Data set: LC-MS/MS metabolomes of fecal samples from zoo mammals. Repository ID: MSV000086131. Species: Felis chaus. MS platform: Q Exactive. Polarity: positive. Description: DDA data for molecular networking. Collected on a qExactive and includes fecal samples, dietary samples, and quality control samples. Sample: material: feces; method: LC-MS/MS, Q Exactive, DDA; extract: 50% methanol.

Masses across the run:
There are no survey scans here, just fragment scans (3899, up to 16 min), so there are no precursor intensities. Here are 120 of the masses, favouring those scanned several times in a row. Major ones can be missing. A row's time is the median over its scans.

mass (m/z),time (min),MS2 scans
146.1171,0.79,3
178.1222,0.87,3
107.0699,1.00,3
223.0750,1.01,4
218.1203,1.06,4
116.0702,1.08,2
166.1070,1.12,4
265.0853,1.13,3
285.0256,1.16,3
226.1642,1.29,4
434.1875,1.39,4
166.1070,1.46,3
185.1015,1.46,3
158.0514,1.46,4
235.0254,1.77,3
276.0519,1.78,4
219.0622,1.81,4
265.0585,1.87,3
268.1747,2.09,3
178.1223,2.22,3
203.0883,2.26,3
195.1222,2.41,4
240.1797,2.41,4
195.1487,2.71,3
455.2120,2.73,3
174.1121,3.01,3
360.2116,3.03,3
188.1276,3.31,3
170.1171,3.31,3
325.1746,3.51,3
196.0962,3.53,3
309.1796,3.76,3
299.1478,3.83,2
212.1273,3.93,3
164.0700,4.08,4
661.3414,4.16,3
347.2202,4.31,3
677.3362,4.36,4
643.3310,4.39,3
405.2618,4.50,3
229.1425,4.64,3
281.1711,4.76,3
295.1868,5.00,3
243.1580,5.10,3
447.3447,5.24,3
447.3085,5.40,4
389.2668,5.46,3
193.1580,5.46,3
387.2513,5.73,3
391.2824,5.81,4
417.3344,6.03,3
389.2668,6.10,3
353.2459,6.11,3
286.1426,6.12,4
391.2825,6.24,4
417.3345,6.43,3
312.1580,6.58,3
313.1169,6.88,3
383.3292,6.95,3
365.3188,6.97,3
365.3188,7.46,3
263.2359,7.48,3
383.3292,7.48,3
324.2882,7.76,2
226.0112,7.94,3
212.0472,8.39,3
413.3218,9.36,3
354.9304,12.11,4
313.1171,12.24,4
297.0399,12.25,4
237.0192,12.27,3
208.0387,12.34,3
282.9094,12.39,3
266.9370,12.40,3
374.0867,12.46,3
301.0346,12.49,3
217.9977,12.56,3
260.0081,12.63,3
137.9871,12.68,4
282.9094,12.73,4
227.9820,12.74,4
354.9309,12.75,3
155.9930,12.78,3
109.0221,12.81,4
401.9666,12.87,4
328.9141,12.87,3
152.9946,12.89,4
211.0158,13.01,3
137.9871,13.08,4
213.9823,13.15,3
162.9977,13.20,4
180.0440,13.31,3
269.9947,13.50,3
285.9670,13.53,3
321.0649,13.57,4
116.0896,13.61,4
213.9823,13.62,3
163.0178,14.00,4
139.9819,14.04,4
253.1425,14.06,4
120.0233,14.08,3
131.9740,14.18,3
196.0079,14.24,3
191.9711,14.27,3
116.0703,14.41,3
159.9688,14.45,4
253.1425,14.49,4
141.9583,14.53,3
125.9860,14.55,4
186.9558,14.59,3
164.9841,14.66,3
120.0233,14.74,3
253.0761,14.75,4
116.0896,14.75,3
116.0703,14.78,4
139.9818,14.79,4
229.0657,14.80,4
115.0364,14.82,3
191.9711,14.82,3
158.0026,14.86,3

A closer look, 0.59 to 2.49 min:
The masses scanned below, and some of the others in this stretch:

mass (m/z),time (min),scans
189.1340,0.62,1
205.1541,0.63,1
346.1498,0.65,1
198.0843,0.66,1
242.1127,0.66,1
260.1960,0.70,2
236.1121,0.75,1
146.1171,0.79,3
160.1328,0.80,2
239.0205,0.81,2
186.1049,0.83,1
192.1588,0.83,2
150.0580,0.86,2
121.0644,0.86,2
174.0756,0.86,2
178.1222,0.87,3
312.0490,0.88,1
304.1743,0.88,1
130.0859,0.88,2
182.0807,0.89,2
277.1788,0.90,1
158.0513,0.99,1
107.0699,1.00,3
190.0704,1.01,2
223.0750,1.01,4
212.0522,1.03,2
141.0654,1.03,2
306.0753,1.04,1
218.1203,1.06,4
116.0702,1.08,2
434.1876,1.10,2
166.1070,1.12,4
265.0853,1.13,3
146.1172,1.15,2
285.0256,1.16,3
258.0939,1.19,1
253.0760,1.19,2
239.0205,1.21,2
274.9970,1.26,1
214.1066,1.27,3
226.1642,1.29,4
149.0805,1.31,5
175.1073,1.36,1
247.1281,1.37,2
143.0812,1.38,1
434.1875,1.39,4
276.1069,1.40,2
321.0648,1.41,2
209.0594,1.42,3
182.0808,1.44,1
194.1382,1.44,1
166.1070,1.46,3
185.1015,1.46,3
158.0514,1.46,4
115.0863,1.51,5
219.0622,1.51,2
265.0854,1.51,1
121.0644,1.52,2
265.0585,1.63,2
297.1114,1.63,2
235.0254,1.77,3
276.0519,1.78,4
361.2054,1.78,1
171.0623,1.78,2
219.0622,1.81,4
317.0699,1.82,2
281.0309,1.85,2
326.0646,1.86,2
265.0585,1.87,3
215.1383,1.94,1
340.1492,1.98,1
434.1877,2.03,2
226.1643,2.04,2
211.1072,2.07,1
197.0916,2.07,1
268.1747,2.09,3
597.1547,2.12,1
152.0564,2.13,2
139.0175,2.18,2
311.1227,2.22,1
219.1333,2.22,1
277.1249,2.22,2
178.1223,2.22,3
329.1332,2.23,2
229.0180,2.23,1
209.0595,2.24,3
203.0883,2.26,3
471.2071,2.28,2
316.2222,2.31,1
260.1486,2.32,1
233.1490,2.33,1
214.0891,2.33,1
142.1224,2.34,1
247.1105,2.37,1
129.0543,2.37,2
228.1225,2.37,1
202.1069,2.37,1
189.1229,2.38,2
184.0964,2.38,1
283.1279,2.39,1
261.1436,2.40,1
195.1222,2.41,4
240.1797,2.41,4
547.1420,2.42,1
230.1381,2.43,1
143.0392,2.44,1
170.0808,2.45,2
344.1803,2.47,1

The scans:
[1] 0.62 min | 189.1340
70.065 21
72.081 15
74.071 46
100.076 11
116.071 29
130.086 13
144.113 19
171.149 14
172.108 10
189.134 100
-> [M+H]+ of C7H16N4O2. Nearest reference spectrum Targinine, CNC(=N)NCCCC(N)C(=O)O; the fit is partial, so an isomer is as likely.
Assigned peaks:
  m/z 70.065 C4H8N+ (loss of C3H9N3O2)
  m/z 72.081 C4H10N+ (loss of C3H7N3O2)
  m/z 116.071 C5H10NO2+ (loss of C2H7N3)
  m/z 144.113 C6H14N3O+ (loss of CH3NO)
  m/z 172.108 C7H14N3O2+ (loss of NH3)
  m/z 189.134 C7H17N4O2+ precursor

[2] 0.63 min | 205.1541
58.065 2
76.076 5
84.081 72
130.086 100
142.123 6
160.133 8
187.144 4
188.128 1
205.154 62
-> Likely formula C9H20N2O3 ([M+H]+, ion C9H21N2O3+). Estimated probability 0.99.
Assigned peaks:
  m/z 76.076 C3H10NO+ (loss of C6H11NO2)
  m/z 84.081 C5H10N+ (loss of C4H11NO3)
  m/z 130.086 C6H12NO2+ (loss of C3H9NO)
  m/z 142.123 C8H16NO+ (loss of CH5NO2)
  m/z 160.133 C8H18NO2+ (loss of CH3NO)
  m/z 205.154 C9H21N2O3+ precursor

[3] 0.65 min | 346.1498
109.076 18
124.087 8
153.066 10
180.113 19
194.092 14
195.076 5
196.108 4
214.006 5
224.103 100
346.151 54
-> Tentative composition C16H20N5O4+. Estimated probability 0.57.
Assigned peaks:
  m/z 109.076 C6H9N2+
  m/z 124.087 C6H10N3+
  m/z 153.066 C7H9N2O2+ (loss of C9H11N3O2)
  m/z 180.113 C9H14N3O+ (loss of C7H6N2O3)
  m/z 194.092 C9H12N3O2+ (loss of C7H8N2O2)
  m/z 195.076 C9H11N2O3+ (loss of C7H9N3O)
  m/z 196.108 C9H14N3O2+ (loss of C7H6N2O2)
  m/z 224.103 C10H14N3O3+ (loss of C6H6N2O)
  m/z 346.151 C16H20N5O4+ precursor

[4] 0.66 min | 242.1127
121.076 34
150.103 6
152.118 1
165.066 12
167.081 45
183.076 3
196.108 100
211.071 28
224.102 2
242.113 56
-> Likely formula C10H15N3O4 ([M+H]+, ion C10H16N3O4+). Estimated probability 0.99. Likely class: Carboxylic acids and derivatives.
Assigned peaks:
  m/z 121.076 C7H9N2+ (loss of C3H7NO4)
  m/z 150.103 C8H12N3+ (loss of C2H4O4)
  m/z 165.066 C8H9N2O2+ (loss of C2H7NO2)
  m/z 167.081 C8H11N2O2+ (loss of C2H5NO2)
  m/z 196.108 C9H14N3O2+ (loss of CH2O2)
  m/z 211.071 C9H11N2O4+ (loss of CH5N)
  m/z 242.113 C10H16N3O4+ precursor

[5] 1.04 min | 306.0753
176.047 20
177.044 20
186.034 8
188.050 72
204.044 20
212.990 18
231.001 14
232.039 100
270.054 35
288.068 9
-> Formula C18H11NO4 ([M+H]+), rings plus double bonds: 14. No structure assigned.
Assigned peaks:
  m/z 176.047 C10H8O3+•

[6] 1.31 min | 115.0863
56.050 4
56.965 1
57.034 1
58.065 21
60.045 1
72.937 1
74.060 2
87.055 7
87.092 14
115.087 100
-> Likely formula C5H10N2O ([M+H]+, ion C5H11N2O+). Estimated probability 0.99.
Candidates for C5H10N2O [M+H]+, with the chance of each:
  0.39 1,3-Dimethyl-2-imidazolidinone, CN1CCN(C)C1=O
  0.04 1-methylpiperazin-2-one, CN1CCNCC1=O
  0.57 not listed
Assigned peaks:
  m/z 56.050 C3H6N+ (loss of C2H5NO)
  m/z 57.034 C3H5O+ (loss of C2H6N2)
  m/z 58.065 C3H8N+ (loss of C2H3NO)
  m/z 60.045 C2H6NO+ (loss of C3H5N)
  m/z 74.060 C3H8NO+ (loss of C2H3N)
  m/z 87.055 C3H7N2O+ (loss of C2H4)
  m/z 87.092 C4H11N2+ (loss of CO)
  m/z 115.087 C5H11N2O+ precursor

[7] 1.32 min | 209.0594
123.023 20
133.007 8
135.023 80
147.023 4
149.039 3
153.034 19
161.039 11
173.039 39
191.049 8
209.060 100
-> Level 4: C14H9O2+.

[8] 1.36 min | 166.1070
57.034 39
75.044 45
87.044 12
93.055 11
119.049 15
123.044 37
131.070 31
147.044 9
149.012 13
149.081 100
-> Likely formula C6H12O4 ([M+NH4]+, ion C6H16NO4+). Estimated probability 0.95.
Assigned peaks:
  m/z 57.034 C3H5O+
  m/z 75.044 C3H7O2+ (loss of C3H9NO2)
  m/z 87.044 C4H7O2+
  m/z 93.055 C3H9O3+ (loss of C3H7NO)
  m/z 131.070 C6H11O3+ (loss of H2O + NH3)
  m/z 149.081 C6H13O4+ (loss of NH3)

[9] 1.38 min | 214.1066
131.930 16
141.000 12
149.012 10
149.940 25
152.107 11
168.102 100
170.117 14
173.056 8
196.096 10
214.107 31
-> Likely formula C10H15NO4 ([M+H]+, ion C10H16NO4+). Estimated probability 0.96. Likely class: Carboxylic acids and derivatives.
Candidates for C10H15NO4 [M+H]+, with the chance of each:
  0.37 kainic acid, C=C(C)C1CNC(C(=O)O)C1CC(=O)O
  0.12 CC1(C)OC(=O)CC2C(C(=O)O)NCC21
  0.51 not listed
Assigned peaks:
  m/z 152.107 C9H14NO+ (loss of CH2O3)
  m/z 168.102 C9H14NO2+ (loss of CH2O2)
  m/z 170.117 C9H16NO2+ (loss of CO2)
  m/z 196.096 C10H14NO3+ (loss of H2O)
  m/z 214.107 C10H16NO4+ precursor

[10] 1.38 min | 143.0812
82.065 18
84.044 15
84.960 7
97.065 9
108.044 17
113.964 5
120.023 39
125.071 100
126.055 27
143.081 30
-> The ion is C6H11N2O2+. Estimated probability 1.00.
Assigned peaks:
  m/z 82.065 C5H8N+ (loss of CH3NO2)
  m/z 84.044 C4H6NO+ (loss of C2H5NO)
  m/z 108.044 C6H6NO+ (loss of H2O + NH3)
  m/z 125.071 C6H9N2O+ (loss of H2O)
  m/z 126.055 C6H8NO2+ (loss of NH3)
  m/z 143.081 C6H11N2O2+ precursor

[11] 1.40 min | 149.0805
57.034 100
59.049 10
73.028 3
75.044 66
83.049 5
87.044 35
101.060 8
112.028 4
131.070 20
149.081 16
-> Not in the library, but it fragments like Ethylene glycol diglycidyl ether (C(COCC1CO1)OCC1CO1) offset by -26.0157 = -C2H2. So [M+H]+ of C6H12O4. Reads as C2H2 fewer. The formula is firmer than the structure.
Assigned peaks:
  m/z 57.034 C3H5O+ (loss of C3H8O3)
  m/z 59.049 C3H7O+ (loss of C3H6O3)
  m/z 73.028 C3H5O2+ (loss of C3H8O2)
  m/z 75.044 C3H7O2+ (loss of C3H6O2)
  m/z 83.049 C5H7O+
  m/z 87.044 C4H7O2+ (loss of C2H6O2)
  m/z 101.060 C5H9O2+ (loss of CH4O2)
  m/z 131.070 C6H11O3+ (loss of H2O)
  m/z 149.081 C6H13O4+ precursor

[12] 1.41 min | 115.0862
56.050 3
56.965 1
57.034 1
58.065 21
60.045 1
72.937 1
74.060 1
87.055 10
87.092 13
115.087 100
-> Likely formula C5H10N2O ([M+H]+, ion C5H11N2O+). Estimated probability 0.99.
Candidates for C5H10N2O [M+H]+, with the chance of each:
  0.39 1,3-Dimethyl-2-imidazolidinone, CN1CCN(C)C1=O
  0.04 1-methylpiperazin-2-one, CN1CCNCC1=O
  0.57 not listed
Assigned peaks:
  m/z 56.050 C3H6N+ (loss of C2H5NO)
  m/z 57.034 C3H5O+ (loss of C2H6N2)
  m/z 58.065 C3H8N+ (loss of C2H3NO)
  m/z 87.055 C3H7N2O+ (loss of C2H4)
  m/z 87.092 C4H11N2+ (loss of CO)
  m/z 115.087 C5H11N2O+ precursor

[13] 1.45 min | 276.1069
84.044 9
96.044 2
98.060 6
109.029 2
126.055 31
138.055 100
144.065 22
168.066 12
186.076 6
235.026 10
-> The ion is C11H18NO7+. Estimated probability 1.00. Likely class: Organooxygen compounds.
Assigned peaks:
  m/z 84.044 C4H6NO+ (loss of C7H12O6)
  m/z 98.060 C5H8NO+ (loss of C6H10O6)
  m/z 126.055 C6H8NO2+ (loss of C5H10O5)
  m/z 138.055 C7H8NO2+ (loss of C4H10O5)
  m/z 144.065 C6H10NO3+ (loss of C5H8O4)
  m/z 168.066 C8H10NO3+ (loss of C3H8O4)
  m/z 186.076 C8H12NO4+ (loss of C3H6O3)

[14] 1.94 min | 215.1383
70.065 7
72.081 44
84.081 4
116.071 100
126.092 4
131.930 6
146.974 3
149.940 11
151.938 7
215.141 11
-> Tentative: Valylproline (C10H18N2O3, [M+H]+), C(C)(C)C(N)C(=O)N1CCCC1C(=O)O, or a close isomer.
Assigned peaks:
  m/z 70.065 C4H8N+ (loss of C6H11NO3)
  m/z 72.081 C4H10N+ (loss of C6H9NO3)
  m/z 84.081 C5H10N+ (loss of C5H9NO3)
  m/z 116.071 C5H10NO2+ (loss of C5H9NO)
  m/z 215.141 C10H19N2O3+ precursor

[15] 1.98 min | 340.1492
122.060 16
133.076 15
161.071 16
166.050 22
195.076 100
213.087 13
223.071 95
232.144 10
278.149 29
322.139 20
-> Likely formula C15H21N3O6 ([M+H]+, ion C15H22N3O6+). Estimated probability 0.73. Likely class: Carboxylic acids and derivatives.
Assigned peaks:
  m/z 122.060 C7H8NO+
  m/z 133.076 C8H9N2+
  m/z 161.071 C9H9N2O+ (loss of C6H13NO5)
  m/z 166.050 C8H8NO3+ (loss of C7H14N2O3)
  m/z 195.076 C9H11N2O3+ (loss of C6H11NO3)
  m/z 213.087 C9H13N2O4+ (loss of C6H9NO2)
  m/z 223.071 C10H11N2O4+ (loss of C5H11NO2)
  m/z 232.144 C13H18N3O+ (loss of C2H4O5)
  m/z 278.149 C14H20N3O3+ (loss of CH2O3)
  m/z 322.139 C15H20N3O5+ (loss of H2O)

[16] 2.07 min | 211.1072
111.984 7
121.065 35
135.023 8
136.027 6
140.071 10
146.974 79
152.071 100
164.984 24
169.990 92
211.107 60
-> By mass alone: 152.071 C8H10NO2+, 140.071 C7H10NO2+, 121.065 C8H9O+.

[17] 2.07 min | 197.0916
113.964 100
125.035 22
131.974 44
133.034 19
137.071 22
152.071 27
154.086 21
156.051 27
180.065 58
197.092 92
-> Losses from the precursor: NH3 to 180.065, HNCO to 154.086, CH3NO to 152.071, C2H4O2 to 137.071. By mass alone: 154.086 C8H12NO2+, 152.071 C8H10NO2+, 137.071 C7H9N2O+, 125.035 C5H5N2O2+.

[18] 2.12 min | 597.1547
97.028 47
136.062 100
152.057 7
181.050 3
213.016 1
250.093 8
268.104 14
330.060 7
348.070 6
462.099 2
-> [M+H]+ of C20H25N10O10P; a weak lead is Nc1ncnc2c1ncn2C1OC(COP(=O)(O)OC2C(CO)OC(n3cnc4c(N)ncnc43)C2O)C(O)C1O or something close to it. Estimated probability 0.52. Likely class: Purine nucleotides.
Candidates for C20H25N10O10P [M+H]+, with the chance of each:
  0.32 Nc1ncnc2c1ncn2C1OC(COP(=O)(O)OC2C(CO)OC(n3cnc4c(N)ncnc43)C2O)C(O)C1O
  0.10 Nc1ncnc2c1ncn2C1OC(COP(=O)(O)OC2C(O)C(CO)OC2n2cnc3c(N)ncnc32)C(O)C1O
  0.04 Nc1ncnc2c1ncn2C1OC(COP(=O)(O)OCC2OC(n3cnc4c(N)ncnc43)C(O)C2O)C(O)C1O
  0.04 COC1OC(n2cnc3c(N)ncnc32)C(O)C1OP(=O)(O)OCC1OC(n2cnc3c(N)ncnc32)C(O)C1O
  0.50 not listed
Assigned peaks:
  m/z 97.028 C5H5O2+
  m/z 136.062 C5H6N5+
  m/z 152.057 C5H6N5O+

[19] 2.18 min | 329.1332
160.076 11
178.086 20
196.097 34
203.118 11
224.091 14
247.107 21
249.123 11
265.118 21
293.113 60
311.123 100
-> Likely formula C14H20N2O7 ([M+H]+, ion C14H21N2O7+). Estimated probability 0.95.
Assigned peaks:
  m/z 160.076 C10H10NO+ (loss of C4H11NO6)
  m/z 178.086 C10H12NO2+ (loss of C4H9NO5)
  m/z 196.097 C10H14NO3+ (loss of C4H7NO4)
  m/z 203.118 C12H15N2O+ (loss of C2H6O6)
  m/z 224.091 C11H14NO4+ (loss of C3H7NO3)
  m/z 247.107 C13H15N2O3+
  m/z 249.123 C13H17N2O3+ (loss of CH4O4)
  m/z 265.118 C13H17N2O4+ (loss of CH2O2 + H2O)
  m/z 293.113 C14H17N2O5+ (loss of 2 H2O)
  m/z 311.123 C14H19N2O6+ (loss of H2O)

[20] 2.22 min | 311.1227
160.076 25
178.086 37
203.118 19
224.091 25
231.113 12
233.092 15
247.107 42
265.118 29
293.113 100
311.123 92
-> Appears at about the same time as scan 19, and the two masses fit one molecule, C14H20N2O7, as [M+H]+ there and [M+H-H2O]+ here. So this ion is probably C14H19N2O6+.
Assigned peaks:
  m/z 160.076 C10H10NO+ (loss of C4H9NO5)
  m/z 178.086 C10H12NO2+ (loss of C4H7NO4)
  m/z 203.118 C12H15N2O+ (loss of C2H4O5)
  m/z 224.091 C11H14NO4+ (loss of C3H5NO2)
  m/z 231.113 C13H15N2O2+ (loss of CH4O4)
  m/z 233.092 C12H13N2O3+ (loss of C2H6O3)
  m/z 247.107 C13H15N2O3+ (loss of CH2O2 + H2O)
  m/z 265.118 C13H17N2O4+ (loss of CH2O2)
  m/z 293.113 C14H17N2O5+ (loss of H2O)
  m/z 311.123 C14H19N2O6+ precursor

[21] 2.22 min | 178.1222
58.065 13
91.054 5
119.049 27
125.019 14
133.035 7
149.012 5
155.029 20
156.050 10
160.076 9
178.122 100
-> Tentative composition C11H16NO+.

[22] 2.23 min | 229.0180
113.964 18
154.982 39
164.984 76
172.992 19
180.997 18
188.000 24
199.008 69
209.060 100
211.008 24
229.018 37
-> Probably not a sample metabolite as such: iron adduct ion, FeC5H17O4S+. This scan alone may not settle the call. Estimated probability 0.87.

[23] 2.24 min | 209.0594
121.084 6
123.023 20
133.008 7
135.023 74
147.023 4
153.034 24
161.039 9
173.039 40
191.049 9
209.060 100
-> Losses from the precursor: H2O to 191.049, 2 H2O to 173.039. Ranked ion formulas (unconfirmed): C14H9O2+ 0.86.

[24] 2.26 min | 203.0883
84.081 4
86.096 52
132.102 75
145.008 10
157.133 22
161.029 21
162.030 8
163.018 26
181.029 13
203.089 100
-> Unknown.

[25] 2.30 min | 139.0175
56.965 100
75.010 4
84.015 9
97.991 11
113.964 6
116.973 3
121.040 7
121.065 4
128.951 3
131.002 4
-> Probably not a sample metabolite as such: calcium adduct ion, CaC4H7N2O+. Estimated probability 0.92.

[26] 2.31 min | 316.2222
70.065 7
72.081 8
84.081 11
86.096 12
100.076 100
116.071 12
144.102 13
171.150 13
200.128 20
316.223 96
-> Tentative composition C15H30N3O4+. The call may need more than this one scan. Estimated probability 0.62.
Assigned peaks:
  m/z 70.065 C4H8N+
  m/z 72.081 C4H10N+
  m/z 84.081 C5H10N+
  m/z 86.096 C5H12N+
  m/z 100.076 C5H10NO+
  m/z 116.071 C5H10NO2+
  m/z 144.102 C7H14NO2+ (loss of C8H16N2O2)
  m/z 171.150 C9H19N2O+ (loss of C6H11NO3)
  m/z 200.128 C10H18NO3+ (loss of C5H12N2O)
  m/z 316.223 C15H30N3O4+ precursor

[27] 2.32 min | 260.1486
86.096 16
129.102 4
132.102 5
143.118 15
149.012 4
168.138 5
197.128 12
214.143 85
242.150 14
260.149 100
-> Tentative composition C12H22NO5+. Estimated probability 0.66.
Assigned peaks:
  m/z 86.096 C5H12N+ (loss of C7H10O5)
  m/z 132.102 C6H14NO2+ (loss of C6H8O3)
  m/z 168.138 C10H18NO+ (loss of C2H4O4)
  m/z 214.143 C11H20NO3+ (loss of CH2O2)
  m/z 260.149 C12H22NO5+ precursor

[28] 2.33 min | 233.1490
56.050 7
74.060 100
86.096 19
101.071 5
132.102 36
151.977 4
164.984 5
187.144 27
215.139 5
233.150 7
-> Likely formula C10H20N2O4 ([M+H]+, ion C10H21N2O4+). Estimated probability 0.97. Likely class: Carboxylic acids and derivatives.
Assigned peaks:
  m/z 56.050 C3H6N+ (loss of C7H15NO4)
  m/z 74.060 C3H8NO+ (loss of C7H13NO3)
  m/z 86.096 C5H12N+ (loss of C5H9NO4)
  m/z 101.071 C4H9N2O+ (loss of C6H12O3)
  m/z 132.102 C6H14NO2+ (loss of C4H7NO2)
  m/z 187.144 C9H19N2O2+ (loss of CH2O2)
  m/z 215.139 C10H19N2O3+ (loss of H2O)
  m/z 233.150 C10H21N2O4+ precursor

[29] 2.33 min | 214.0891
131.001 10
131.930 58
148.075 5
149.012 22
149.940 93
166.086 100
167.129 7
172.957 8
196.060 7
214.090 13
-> Losses from the precursor: CH4S to 166.086.

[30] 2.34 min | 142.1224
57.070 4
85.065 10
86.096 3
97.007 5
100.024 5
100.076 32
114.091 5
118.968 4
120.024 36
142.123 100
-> Tentative composition C8H16NO+. May be an in-source fragment. Estimated probability 0.52.
Assigned peaks:
  m/z 57.070 C4H9+ (loss of C4H7NO)
  m/z 85.065 C5H9O+ (loss of C3H7N)
  m/z 86.096 C5H12N+ (loss of C3H4O)
  m/z 100.076 C5H10NO+ (loss of C3H6)
  m/z 114.091 C6H12NO+ (loss of C2H4)
  m/z 142.123 C8H16NO+ precursor

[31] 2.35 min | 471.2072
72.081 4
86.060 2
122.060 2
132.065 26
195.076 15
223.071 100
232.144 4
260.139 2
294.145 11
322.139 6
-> By mass alone: 132.065 C5H10NO3+. Ranked ion formulas (unconfirmed): C20H31N4O9+ 0.27.

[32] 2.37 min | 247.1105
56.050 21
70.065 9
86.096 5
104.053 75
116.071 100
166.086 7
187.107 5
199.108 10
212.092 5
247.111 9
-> [M+H]+ of C10H18N2O3S; probably Methionylproline, CSCCC(N)C(=O)N1CCCC1C(=O)O or a near isomer. Estimated probability 0.75. Likely class: Carboxylic acids and derivatives.
Assigned peaks:
  m/z 56.050 C3H6N+ (loss of C7H13NO3S)
  m/z 70.065 C4H8N+ (loss of C6H11NO3S)
  m/z 86.096 C5H12N+ (loss of C5H7NO3S)
  m/z 104.053 C4H10NS+ (loss of C6H9NO3)
  m/z 116.071 C5H10NO2+ (loss of C5H9NOS)
  m/z 166.086 C9H12NO2+
  m/z 187.107 C8H15N2O3+ (loss of C2H4S)
  m/z 199.108 C9H15N2O3+ (loss of CH4S)
  m/z 247.111 C10H19N2O3S+ precursor

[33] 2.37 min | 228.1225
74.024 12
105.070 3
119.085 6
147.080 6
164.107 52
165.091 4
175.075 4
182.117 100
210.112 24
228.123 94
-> Likely formula C11H17NO4 ([M+H]+, ion C11H18NO4+). Estimated probability 0.94. Likely class: Carboxylic acids and derivatives.
Assigned peaks:
  m/z 74.024 C2H4NO2+ (loss of C9H14O2)
  m/z 119.085 C9H11+ (loss of C2H7NO4)
  m/z 147.080 C10H11O+
  m/z 164.107 C10H14NO+ (loss of CH2O2 + H2O)
  m/z 165.091 C10H13O2+ (loss of CH5NO2)
  m/z 175.075 C11H11O2+ (loss of 2 H2O + NH3)
  m/z 182.117 C10H16NO2+ (loss of CH2O2)
  m/z 210.112 C11H16NO3+ (loss of H2O)
  m/z 228.123 C11H18NO4+ precursor

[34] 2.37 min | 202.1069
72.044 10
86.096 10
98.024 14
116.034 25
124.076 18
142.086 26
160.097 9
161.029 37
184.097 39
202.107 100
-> The ion is C9H16NO4+. Estimated probability 0.99.
Assigned peaks:
  m/z 72.044 C3H6NO+ (loss of C6H10O3)
  m/z 86.096 C5H12N+ (loss of C4H4O4)
  m/z 98.024 C4H4NO2+ (loss of C5H12O2)
  m/z 116.034 C4H6NO3+ (loss of C5H10O)
  m/z 124.076 C7H10NO+ (loss of C2H6O3)
  m/z 142.086 C7H12NO2+ (loss of C2H4O2)
  m/z 160.097 C7H14NO3+ (loss of C2H2O)
  m/z 184.097 C9H14NO3+ (loss of H2O)
  m/z 202.107 C9H16NO4+ precursor

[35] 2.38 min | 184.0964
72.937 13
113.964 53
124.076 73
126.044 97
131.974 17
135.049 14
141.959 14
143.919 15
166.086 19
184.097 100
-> Tentative composition C9H14NO3+. Much of the strong signal is not assigned to this ion.

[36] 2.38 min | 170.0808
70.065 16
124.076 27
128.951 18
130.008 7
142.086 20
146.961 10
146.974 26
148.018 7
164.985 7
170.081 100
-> Tentative composition C8H12NO3+. This scan alone may not settle the call.

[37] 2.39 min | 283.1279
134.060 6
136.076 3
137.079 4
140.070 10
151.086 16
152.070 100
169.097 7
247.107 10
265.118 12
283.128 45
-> [M+H]+ of C13H18N2O5, probably Cc1ncc(CO)c(CNC(=O)CCCC(=O)O)c1O. Estimated probability 0.80.
Candidates for C13H18N2O5 [M+H]+, with the chance of each:
  0.80 Cc1ncc(CO)c(CNC(=O)CCCC(=O)O)c1O
  0.20 not listed
Assigned peaks:
  m/z 134.060 C8H8NO+ (loss of C5H11NO4)
  m/z 140.070 C7H10NO2+ (piece *c1c(CO)cnc(C)c1O)
  m/z 151.086 C8H11N2O+ (loss of C5H8O4)
  m/z 152.070 C8H10NO2+ (piece *Cc1c(CO)cnc(C)c1O)
  m/z 169.097 C8H13N2O2+ (piece *NCc1c(CO)cnc(C)c1O)
  m/z 247.107 C13H15N2O3+ (loss of 2 H2O)
  m/z 265.118 C13H17N2O4+ (loss of H2O)
  m/z 283.128 C13H19N2O5+ precursor

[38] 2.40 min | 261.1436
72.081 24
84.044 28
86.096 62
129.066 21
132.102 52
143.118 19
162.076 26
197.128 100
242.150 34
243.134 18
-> Likely formula C11H20N2O5 ([M+H]+, ion C11H21N2O5+). This scan alone may not settle the call. Estimated probability 0.92.
Candidates for C11H20N2O5 [M+H]+, with the chance of each:
  0.07 glutamylisoleucine, CCC(C)C(NC(=O)C(N)CCC(=O)O)C(=O)O
  0.04 gamma-Glu-Ile, CCC(C)C(NC(=O)CCC(N)C(=O)O)C(=O)O
  0.04 Glu-Leu, CC(C)CC(NC(=O)C(N)CCC(=O)O)C(=O)O
  0.85 not listed
Assigned peaks:
  m/z 72.081 C4H10N+ (loss of C7H11NO5)
  m/z 84.044 C4H6NO+ (loss of C7H15NO4)
  m/z 86.096 C5H12N+ (loss of C6H9NO5)
  m/z 129.066 C5H9N2O2+ (loss of C6H12O3)
  m/z 132.102 C6H14NO2+ (loss of C5H7NO3)
  m/z 143.118 C7H15N2O+ (loss of C4H6O4)
  m/z 162.076 C6H12NO4+ (loss of C5H9NO)
  m/z 197.128 C10H17N2O2+ (loss of CH2O2 + H2O)
  m/z 243.134 C11H19N2O4+ (loss of H2O)

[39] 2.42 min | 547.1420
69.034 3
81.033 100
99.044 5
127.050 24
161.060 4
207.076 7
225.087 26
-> [M+H]+ of C20H27N4O12P; best candidate, uncertain: Cc1cn(C2CC(O)C(COP(=O)(O)OC3CC(n4cc(C)c(=O)[nH]c4=O)OC3CO)O2)c(=O)[nH]c1=O. Estimated probability 0.54.
Assigned peaks:
  m/z 81.033 C5H5O+
  m/z 99.044 C5H7O2+
  m/z 127.050 C5H7N2O2+
  m/z 207.076 C10H11N2O3+
  m/z 225.087 C10H13N2O4+

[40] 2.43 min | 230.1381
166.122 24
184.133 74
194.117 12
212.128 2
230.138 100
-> Likely formula C11H19NO4 ([M+H]+, ion C11H20NO4+). Estimated probability 0.98. Likely class: Carboxylic acids and derivatives.
Candidates for C11H19NO4 [M+H]+, with the chance of each:
  0.24 1-(5-carboxypentyl)pyrrolidine-2-carboxylic acid, O=C(O)CCCCCN1CCCC1C(=O)O
  0.13 CC(C)CC(C(=O)O)N1CCCC1C(=O)O
  0.05 O=C(O)CCCC(NC1CCCC1)C(=O)O
  0.03 C=CCCCNC(CCCC(=O)O)C(=O)O (in silico)
  0.55 not listed
Assigned peaks:
  m/z 166.122 C10H16NO+ (loss of CH2O2 + H2O)
  m/z 184.133 C10H18NO2+ (loss of CH2O2)
  m/z 194.117 C11H16NO2+ (loss of 2 H2O)
  m/z 230.138 C11H20NO4+ precursor

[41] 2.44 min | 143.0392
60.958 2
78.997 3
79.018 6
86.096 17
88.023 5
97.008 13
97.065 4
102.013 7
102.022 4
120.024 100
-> Not annotated.

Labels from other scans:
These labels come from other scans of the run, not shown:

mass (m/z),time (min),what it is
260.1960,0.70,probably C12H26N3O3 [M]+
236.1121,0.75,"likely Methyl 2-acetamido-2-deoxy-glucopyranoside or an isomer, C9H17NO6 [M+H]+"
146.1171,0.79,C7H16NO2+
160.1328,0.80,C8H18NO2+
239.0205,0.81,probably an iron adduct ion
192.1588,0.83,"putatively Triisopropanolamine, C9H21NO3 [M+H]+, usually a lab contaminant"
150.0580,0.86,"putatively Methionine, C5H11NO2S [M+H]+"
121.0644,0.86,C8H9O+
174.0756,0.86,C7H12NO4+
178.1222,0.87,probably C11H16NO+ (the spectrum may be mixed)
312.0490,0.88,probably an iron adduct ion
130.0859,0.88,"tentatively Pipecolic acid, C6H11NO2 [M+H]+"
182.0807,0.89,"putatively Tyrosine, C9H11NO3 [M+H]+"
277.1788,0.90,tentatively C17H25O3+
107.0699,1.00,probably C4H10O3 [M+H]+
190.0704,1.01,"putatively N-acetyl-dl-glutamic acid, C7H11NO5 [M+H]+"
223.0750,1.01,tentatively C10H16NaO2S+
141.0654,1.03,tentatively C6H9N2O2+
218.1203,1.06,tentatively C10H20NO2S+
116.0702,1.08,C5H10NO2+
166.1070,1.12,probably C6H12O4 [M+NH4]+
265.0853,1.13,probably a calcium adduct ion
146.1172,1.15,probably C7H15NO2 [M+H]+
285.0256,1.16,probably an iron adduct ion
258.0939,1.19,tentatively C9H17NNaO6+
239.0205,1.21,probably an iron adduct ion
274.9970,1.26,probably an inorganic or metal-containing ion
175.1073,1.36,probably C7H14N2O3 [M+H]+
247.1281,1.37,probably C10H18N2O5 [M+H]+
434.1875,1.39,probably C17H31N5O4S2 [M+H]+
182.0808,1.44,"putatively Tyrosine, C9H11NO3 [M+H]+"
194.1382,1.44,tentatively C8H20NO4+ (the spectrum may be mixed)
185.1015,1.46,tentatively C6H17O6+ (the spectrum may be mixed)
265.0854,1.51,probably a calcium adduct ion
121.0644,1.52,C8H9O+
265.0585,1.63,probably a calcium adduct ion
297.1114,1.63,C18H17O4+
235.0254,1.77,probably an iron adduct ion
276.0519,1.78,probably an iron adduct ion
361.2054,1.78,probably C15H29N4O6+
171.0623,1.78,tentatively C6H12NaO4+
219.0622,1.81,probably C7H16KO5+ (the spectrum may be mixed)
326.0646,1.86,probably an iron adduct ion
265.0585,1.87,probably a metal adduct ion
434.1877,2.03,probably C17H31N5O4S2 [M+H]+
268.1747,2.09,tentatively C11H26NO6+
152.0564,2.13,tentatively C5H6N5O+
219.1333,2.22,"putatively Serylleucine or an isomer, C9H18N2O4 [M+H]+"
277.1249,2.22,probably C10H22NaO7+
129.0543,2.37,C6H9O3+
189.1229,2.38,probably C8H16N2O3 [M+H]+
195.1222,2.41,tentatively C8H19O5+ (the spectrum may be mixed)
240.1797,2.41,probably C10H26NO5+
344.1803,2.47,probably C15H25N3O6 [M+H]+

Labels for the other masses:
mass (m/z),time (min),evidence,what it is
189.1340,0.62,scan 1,"tentatively Targinine or an isomer, C7H16N4O2 [M+H]+"
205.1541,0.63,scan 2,probably C9H20N2O3 [M+H]+
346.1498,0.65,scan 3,tentatively C16H20N5O4+
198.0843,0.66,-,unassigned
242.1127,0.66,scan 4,probably C10H15N3O4 [M+H]+
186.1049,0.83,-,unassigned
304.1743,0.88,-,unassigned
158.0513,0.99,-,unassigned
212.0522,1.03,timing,probably [M+Na]+ of the molecule that gives 190.0704 (putatively N-acetyl-dl-glutamic acid)
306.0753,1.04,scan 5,probably C18H11NO4 [M+H]+
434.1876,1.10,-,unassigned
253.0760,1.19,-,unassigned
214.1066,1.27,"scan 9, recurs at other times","probably C10H15NO4 [M+H]+ (perhaps background, or a peak's tail)"
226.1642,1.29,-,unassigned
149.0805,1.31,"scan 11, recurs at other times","probably C6H12O4 [M+H]+ (perhaps background, or a peak's tail)"
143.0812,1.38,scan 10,C6H11N2O2+
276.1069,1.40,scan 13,C11H18NO7+
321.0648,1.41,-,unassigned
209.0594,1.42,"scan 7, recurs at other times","C14H9O2+ (perhaps background, or a peak's tail)"
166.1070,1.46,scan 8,probably C6H12O4 [M+NH4]+
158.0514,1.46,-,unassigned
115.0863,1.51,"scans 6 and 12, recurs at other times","probably C5H10N2O [M+H]+ (perhaps background, or a peak's tail)"
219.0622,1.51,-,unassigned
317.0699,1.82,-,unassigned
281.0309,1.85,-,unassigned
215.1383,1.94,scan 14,"tentatively Valylproline or an isomer, C10H18N2O3 [M+H]+"
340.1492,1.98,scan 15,probably C15H21N3O6 [M+H]+
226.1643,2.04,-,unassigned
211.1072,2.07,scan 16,unassigned
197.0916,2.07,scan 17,unassigned
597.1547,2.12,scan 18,"tentatively Nc1ncnc2c1ncn2C1OC(COP(=O)(O)OC2C(CO)OC(n3cnc4c(N)ncnc43)C2O)C(O)C1O or an isomer, C20H25N10O10P [M+H]+"
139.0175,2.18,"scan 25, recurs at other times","probably a calcium adduct ion (perhaps background, or a peak's tail)"
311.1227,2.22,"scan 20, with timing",probably [M+H-H2O]+ of the molecule that gives 329.1332 (C14H20N2O7)
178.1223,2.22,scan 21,tentatively C11H16NO+
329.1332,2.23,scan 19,probably C14H20N2O7 [M+H]+
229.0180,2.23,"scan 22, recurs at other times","probably an iron adduct ion (perhaps background, or a peak's tail)"
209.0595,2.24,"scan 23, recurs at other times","unassigned (perhaps background, or a peak's tail)"
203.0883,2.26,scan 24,unassigned
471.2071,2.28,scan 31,unassigned
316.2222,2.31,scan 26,tentatively C15H30N3O4+
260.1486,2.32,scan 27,tentatively C12H22NO5+
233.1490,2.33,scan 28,probably C10H20N2O4 [M+H]+
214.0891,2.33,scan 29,unassigned
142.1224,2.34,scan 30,tentatively C8H16NO+
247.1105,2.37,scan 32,"likely Methionylproline or an isomer, C10H18N2O3S [M+H]+"
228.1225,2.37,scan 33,probably C11H17NO4 [M+H]+
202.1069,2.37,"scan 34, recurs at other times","C9H16NO4+ (perhaps background, or a peak's tail)"
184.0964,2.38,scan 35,tentatively C9H14NO3+ (the spectrum may be mixed)
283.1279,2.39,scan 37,"likely Cc1ncc(CO)c(CNC(=O)CCCC(=O)O)c1O, C13H18N2O5 [M+H]+"
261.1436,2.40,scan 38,probably C11H20N2O5 [M+H]+
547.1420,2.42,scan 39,"tentatively Cc1cn(C2CC(O)C(COP(=O)(O)OC3CC(n4cc(C)c(=O)[nH]c4=O)OC3CO)O2)c(=O)[nH]c1=O, C20H27N4O12P [M+H]+"
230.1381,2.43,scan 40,probably C11H19NO4 [M+H]+
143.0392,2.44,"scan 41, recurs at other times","unassigned (perhaps background, or a peak's tail)"
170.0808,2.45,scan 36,tentatively C8H12NO3+

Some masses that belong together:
- At 1.01 min, 2 masses probably come from one molecule, putatively N-acetyl-dl-glutamic acid (C7H11NO5): 190.0704 [M+H]+ and 212.0522 [M+Na]+.
- At 2.23 min, 2 masses probably come from one molecule, C14H20N2O7: 329.1332 [M+H]+ and 311.1227 [M+H-H2O]+.